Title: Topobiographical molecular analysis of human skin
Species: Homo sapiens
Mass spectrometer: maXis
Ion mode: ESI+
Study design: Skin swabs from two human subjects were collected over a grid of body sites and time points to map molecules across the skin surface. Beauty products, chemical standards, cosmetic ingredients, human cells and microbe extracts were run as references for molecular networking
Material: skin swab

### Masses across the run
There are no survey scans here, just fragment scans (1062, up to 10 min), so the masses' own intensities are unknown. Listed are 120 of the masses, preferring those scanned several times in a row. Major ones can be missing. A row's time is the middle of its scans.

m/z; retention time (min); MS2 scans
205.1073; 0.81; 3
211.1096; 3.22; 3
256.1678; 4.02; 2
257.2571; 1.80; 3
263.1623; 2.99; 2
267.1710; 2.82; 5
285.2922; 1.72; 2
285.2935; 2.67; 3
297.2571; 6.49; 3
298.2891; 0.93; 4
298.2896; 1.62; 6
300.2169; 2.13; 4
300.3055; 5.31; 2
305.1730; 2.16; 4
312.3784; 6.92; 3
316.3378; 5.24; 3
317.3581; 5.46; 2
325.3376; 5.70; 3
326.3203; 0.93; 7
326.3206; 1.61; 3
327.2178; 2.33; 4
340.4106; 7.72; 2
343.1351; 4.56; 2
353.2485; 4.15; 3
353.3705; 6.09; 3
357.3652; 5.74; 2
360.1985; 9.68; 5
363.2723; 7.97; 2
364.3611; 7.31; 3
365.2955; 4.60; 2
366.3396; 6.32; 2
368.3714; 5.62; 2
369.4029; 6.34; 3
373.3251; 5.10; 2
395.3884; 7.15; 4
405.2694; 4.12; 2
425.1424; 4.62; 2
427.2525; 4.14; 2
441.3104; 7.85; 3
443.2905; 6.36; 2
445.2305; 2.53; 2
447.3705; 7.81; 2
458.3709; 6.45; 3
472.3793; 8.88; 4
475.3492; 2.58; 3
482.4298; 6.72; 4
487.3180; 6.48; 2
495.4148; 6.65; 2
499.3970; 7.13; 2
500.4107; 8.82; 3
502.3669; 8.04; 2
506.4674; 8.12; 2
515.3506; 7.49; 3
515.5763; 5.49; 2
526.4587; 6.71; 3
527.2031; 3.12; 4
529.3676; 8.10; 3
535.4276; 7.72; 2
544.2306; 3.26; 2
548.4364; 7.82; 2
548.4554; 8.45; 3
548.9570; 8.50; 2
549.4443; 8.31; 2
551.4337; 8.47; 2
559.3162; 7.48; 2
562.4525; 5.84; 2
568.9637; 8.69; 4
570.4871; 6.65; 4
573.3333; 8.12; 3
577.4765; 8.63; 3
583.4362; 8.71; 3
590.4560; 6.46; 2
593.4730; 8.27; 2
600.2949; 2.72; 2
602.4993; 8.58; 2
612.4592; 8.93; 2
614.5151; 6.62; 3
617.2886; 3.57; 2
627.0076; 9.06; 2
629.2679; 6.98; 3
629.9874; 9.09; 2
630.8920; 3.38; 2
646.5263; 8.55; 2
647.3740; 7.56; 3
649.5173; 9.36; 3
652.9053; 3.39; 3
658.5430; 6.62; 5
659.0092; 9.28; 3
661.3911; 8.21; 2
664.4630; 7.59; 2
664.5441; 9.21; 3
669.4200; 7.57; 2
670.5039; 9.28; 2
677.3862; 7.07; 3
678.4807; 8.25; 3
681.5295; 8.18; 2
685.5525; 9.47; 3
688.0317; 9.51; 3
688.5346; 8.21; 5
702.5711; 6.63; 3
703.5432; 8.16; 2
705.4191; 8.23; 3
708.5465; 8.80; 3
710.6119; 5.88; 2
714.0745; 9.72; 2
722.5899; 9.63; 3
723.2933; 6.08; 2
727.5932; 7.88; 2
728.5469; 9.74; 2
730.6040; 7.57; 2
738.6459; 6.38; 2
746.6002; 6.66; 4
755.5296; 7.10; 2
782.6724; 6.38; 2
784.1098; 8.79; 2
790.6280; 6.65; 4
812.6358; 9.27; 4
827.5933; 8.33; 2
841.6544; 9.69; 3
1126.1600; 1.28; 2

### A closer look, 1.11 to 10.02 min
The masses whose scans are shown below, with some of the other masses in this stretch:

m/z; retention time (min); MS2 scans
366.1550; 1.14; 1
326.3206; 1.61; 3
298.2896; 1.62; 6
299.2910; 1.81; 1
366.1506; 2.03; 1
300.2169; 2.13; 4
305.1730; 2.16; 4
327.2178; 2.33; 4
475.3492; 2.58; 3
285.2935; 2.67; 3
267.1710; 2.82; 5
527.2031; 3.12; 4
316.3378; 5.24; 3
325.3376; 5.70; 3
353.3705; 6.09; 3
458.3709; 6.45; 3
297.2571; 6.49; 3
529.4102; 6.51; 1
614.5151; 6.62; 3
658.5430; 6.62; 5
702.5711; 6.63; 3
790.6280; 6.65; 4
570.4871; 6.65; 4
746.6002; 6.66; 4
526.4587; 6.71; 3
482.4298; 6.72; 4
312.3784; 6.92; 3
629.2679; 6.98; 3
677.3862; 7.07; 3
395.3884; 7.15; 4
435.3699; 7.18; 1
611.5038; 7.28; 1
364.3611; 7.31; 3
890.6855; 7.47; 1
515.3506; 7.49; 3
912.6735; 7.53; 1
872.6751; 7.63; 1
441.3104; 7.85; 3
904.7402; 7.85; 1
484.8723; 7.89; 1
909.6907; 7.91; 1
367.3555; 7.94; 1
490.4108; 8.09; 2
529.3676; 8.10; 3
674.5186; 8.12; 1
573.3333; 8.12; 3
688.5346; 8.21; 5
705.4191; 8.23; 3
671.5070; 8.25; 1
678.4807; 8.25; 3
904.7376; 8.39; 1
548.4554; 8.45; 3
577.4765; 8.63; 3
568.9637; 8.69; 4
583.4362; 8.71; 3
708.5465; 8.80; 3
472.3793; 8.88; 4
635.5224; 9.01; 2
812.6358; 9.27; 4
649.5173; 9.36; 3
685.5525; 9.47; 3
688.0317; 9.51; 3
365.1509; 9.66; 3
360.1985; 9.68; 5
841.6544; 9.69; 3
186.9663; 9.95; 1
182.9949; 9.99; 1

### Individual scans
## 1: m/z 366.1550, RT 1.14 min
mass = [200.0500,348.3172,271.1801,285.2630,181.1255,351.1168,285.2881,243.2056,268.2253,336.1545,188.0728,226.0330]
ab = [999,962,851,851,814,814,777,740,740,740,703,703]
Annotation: Best ion formula, uncertain: C16H25NNaO7+. Another ion of the same compound would help confirm this.

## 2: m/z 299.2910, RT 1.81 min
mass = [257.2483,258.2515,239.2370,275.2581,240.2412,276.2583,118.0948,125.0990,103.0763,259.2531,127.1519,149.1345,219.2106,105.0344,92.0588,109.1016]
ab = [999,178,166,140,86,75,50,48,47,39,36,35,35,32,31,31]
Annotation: Best ion formula, uncertain: C19H39O2+. This scan alone may not settle the call.
Peaks: 257.2483 = C16H33O2+ loss of C3H6; 239.2370 = C16H31O+ loss of C3H8O; 103.0763 = C5H11O2+ loss of C14H28
Possible structures for C19H38O2 [M+H]+ (probability): Isopropyl palmitate, CCCCCCCCCCCCCCCC(=O)OC(C)C: 0.11; other: 0.89

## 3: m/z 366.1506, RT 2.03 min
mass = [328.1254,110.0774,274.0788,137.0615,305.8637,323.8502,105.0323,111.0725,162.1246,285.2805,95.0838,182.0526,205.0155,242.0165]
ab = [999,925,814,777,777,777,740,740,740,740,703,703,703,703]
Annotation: Best ion formula, uncertain: C16H25NNaO7+. Another ion of the same compound would help confirm this.

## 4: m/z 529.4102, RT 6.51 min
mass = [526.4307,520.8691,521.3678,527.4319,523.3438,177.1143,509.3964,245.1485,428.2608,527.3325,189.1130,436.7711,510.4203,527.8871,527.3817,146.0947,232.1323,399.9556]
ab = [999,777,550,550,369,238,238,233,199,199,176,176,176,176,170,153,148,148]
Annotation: Best ion formula, uncertain: C30H57O7+. Another ion of the same compound would help confirm this.

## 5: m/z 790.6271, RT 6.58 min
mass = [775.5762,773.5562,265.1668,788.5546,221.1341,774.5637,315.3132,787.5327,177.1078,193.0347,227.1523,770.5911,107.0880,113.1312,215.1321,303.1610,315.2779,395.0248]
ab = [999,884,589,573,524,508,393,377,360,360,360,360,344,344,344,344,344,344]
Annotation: Best ion formula, uncertain: C44H89NO8P+. This scan alone may not settle the call.

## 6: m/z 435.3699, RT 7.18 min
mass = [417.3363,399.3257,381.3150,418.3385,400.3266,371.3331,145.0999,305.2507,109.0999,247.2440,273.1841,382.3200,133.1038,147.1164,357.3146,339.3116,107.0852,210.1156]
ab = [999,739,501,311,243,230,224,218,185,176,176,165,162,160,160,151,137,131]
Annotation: Best ion formula, uncertain: C24H51O6+. This scan alone may not settle the call. Much of the strong signal is not assigned to this ion.

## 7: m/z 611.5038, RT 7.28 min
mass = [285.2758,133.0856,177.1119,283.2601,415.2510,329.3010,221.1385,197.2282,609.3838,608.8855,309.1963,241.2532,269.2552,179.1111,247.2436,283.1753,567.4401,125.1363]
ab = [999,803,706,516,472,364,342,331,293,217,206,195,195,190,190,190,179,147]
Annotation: Best ion formula, uncertain: C40H67O4+.

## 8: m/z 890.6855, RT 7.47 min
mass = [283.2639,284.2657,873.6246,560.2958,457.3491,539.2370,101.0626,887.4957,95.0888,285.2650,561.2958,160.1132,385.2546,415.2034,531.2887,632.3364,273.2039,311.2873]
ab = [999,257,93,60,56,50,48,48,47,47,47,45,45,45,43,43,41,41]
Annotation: Best ion formula, uncertain: C49H97NO10P+.
Peaks: 283.2639 = C18H35O2+; 273.2039 = C15H29O4+

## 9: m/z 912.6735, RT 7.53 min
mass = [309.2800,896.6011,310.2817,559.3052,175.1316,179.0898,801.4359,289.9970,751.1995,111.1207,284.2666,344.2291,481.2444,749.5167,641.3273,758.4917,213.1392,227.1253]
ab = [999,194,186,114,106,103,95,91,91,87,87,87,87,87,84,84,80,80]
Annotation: Best ion formula, uncertain: C49H96NNaO10P+. Another ion of the same compound would help confirm this.
Peaks: 758.4917 = C38H74NNaO10P+ loss of C11H22; 309.2800 = C20H37O2+; 179.0898 = C7H15O5+; 175.1316 = C9H19O3+

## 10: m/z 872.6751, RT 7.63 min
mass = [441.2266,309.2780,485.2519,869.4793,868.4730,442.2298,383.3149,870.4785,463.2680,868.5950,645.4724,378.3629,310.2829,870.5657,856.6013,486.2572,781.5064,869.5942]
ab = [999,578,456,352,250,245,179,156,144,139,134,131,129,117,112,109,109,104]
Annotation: Best ion formula, uncertain: C49H95NO9P+. Another ion of the same compound would help confirm this.

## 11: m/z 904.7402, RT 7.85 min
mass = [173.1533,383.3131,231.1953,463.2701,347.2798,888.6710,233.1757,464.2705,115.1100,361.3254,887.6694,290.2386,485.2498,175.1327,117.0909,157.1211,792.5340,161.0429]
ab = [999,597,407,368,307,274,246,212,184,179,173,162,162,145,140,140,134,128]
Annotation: Best ion formula, uncertain: C58H98NO6+.
Peaks: 383.3131 = C23H43O4+; 361.3254 = C21H45O4+; 231.1953 = C13H27O3+; 175.1327 = C9H19O3+; 173.1533 = C10H21O2+; 161.0429 = C6H9O5+; 157.1211 = C9H17O2+; 117.0909 = C6H13O2+; 115.1100 = C7H15O+

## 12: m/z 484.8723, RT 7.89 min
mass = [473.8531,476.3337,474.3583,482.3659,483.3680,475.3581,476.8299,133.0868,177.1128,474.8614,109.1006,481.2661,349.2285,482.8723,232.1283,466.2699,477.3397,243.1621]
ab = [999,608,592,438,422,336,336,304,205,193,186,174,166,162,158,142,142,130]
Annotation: Reads as inorganic or metal-containing ion. This scan alone may not settle the call.

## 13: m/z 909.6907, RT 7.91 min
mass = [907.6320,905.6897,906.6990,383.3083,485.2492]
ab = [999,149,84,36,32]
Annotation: Best ion formula, uncertain: C58H94NaO6+. Another ion of the same compound would help confirm this.

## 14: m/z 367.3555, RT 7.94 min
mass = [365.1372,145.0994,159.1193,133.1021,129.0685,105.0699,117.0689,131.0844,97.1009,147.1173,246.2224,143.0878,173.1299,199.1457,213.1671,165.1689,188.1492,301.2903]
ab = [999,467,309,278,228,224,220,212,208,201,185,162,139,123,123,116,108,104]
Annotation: Best ion formula, uncertain: C24H47O2+.

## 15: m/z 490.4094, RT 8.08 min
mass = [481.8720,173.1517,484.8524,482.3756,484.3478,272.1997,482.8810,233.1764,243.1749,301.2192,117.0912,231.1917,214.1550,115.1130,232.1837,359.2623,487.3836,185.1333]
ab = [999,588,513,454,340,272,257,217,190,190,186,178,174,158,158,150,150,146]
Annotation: The ion is C27H56NO6+. This scan alone may not settle the call.

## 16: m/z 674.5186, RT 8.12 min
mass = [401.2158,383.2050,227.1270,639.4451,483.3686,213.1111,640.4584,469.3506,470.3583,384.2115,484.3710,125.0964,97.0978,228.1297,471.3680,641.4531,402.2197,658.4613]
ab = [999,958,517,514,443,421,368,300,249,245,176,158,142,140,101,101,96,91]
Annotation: Likely formula C37H68O9 ([M+NH4]+, ion C37H72NO9+). Much of the strong signal is not assigned to this ion.

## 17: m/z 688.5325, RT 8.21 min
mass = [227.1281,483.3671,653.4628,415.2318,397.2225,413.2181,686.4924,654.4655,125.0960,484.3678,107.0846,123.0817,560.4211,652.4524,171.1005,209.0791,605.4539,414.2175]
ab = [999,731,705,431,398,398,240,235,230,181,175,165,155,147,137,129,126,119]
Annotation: Best ion formula, uncertain: C38H74NO9+.

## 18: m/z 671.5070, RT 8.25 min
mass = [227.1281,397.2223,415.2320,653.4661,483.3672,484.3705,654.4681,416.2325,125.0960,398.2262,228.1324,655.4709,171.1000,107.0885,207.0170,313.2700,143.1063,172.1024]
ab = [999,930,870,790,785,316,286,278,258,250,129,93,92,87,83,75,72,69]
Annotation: Best ion formula, uncertain: C38H71O9+.
Peaks: 483.3672 = C28H51O6+ loss of C10H20O3; 415.2320 = C21H35O8+; 313.2700 = C19H37O3+; 227.1281 = C12H19O4+; 171.1000 = C9H15O3+; 143.1063 = C8H15O2+; 125.0960 = C8H13O+

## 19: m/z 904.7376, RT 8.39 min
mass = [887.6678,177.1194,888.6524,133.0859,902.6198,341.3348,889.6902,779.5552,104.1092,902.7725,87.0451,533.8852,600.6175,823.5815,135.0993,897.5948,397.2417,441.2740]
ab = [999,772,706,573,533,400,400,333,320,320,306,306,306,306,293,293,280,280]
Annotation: Best ion formula, uncertain: C58H98NO6+. This scan alone may not settle the call.

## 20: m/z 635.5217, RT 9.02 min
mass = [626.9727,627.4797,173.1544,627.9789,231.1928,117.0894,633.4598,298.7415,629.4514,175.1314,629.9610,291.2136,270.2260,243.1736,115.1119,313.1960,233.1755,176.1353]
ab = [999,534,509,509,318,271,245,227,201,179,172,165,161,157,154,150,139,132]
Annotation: Best ion formula, uncertain: C39H71O6+. This scan alone may not settle the call.

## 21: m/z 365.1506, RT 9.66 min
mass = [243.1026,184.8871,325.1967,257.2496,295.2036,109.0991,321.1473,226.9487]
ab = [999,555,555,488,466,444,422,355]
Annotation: Best ion formula, uncertain: C19H22N2NaO4+. Another ion of the same compound would help confirm this.

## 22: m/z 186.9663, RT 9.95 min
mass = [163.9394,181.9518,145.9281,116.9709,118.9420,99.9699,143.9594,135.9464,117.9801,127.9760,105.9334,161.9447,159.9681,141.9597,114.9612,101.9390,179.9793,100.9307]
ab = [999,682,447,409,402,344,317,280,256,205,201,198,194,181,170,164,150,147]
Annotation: Reads as inorganic or metal-containing ion.

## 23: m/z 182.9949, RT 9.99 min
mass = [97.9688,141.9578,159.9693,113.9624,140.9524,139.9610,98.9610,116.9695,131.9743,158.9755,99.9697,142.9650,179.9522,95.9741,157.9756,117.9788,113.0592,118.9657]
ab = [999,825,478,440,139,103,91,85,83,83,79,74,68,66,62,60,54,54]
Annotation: Reads as inorganic or metal-containing ion.

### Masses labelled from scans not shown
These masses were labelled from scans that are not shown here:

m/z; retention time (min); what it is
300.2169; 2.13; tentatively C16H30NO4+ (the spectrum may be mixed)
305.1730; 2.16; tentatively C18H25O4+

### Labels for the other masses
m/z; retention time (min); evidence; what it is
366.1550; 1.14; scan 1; tentatively C16H25NNaO7+
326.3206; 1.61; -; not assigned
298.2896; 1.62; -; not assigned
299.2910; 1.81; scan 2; tentatively C19H39O2+
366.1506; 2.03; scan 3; tentatively C16H25NNaO7+
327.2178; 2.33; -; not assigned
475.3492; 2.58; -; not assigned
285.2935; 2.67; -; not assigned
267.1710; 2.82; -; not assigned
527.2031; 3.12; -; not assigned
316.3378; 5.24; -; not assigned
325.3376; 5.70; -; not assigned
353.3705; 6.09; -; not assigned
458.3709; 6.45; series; likely a PEG-type polymer or detergent, one of a series with steps of C2H4O
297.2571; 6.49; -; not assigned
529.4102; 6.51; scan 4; tentatively C30H57O7+
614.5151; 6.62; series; likely a PEG-type polymer or detergent, one of a series with steps of C2H4O
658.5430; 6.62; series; likely a PEG-type polymer or detergent, one of a series with steps of C2H4O
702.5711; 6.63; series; likely a PEG-type polymer or detergent, one of a series with steps of C2H4O
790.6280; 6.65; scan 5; tentatively C44H89NO8P+, in a PEG-type series, so probably a contaminant
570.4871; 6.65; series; likely a PEG-type polymer or detergent, one of a series with steps of C2H4O
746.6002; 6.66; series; likely a PEG-type polymer or detergent, one of a series with steps of C2H4O
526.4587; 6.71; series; likely a PEG-type polymer or detergent, one of a series with steps of C2H4O
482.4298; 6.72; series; likely a PEG-type polymer or detergent, one of a series with steps of C2H4O
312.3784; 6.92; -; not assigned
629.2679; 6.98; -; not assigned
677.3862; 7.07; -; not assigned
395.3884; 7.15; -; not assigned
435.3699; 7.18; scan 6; tentatively C24H51O6+ (the spectrum may be mixed)
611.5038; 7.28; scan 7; tentatively C40H67O4+
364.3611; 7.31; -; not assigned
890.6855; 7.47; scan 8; tentatively C49H97NO10P+
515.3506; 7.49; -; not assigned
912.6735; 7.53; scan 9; tentatively C49H96NNaO10P+
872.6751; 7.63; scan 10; tentatively C49H95NO9P+
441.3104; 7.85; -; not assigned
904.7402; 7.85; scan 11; tentatively C58H98NO6+
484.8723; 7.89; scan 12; probably an inorganic or metal-containing ion
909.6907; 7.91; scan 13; tentatively C58H94NaO6+
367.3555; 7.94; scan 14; tentatively C24H47O2+
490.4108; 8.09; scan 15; probably C27H56NO6+
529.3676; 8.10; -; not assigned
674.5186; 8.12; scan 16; probably C37H68O9 [M+NH4]+ (the spectrum may be mixed)
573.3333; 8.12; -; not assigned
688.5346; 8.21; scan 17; tentatively C38H74NO9+
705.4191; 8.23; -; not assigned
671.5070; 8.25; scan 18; tentatively C38H71O9+
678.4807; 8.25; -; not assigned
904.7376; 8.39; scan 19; tentatively C58H98NO6+
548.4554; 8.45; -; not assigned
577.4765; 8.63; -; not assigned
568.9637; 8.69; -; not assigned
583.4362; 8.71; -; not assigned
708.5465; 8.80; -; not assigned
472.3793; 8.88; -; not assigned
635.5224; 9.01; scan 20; tentatively C39H71O6+
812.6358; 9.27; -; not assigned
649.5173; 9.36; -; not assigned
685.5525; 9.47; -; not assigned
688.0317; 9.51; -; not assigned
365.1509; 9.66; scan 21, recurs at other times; tentatively C19H22N2NaO4+ (perhaps background, or a peak's tail)
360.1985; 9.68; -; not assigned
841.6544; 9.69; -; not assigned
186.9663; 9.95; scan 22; probably an inorganic or metal-containing ion
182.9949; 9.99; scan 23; probably an inorganic or metal-containing ion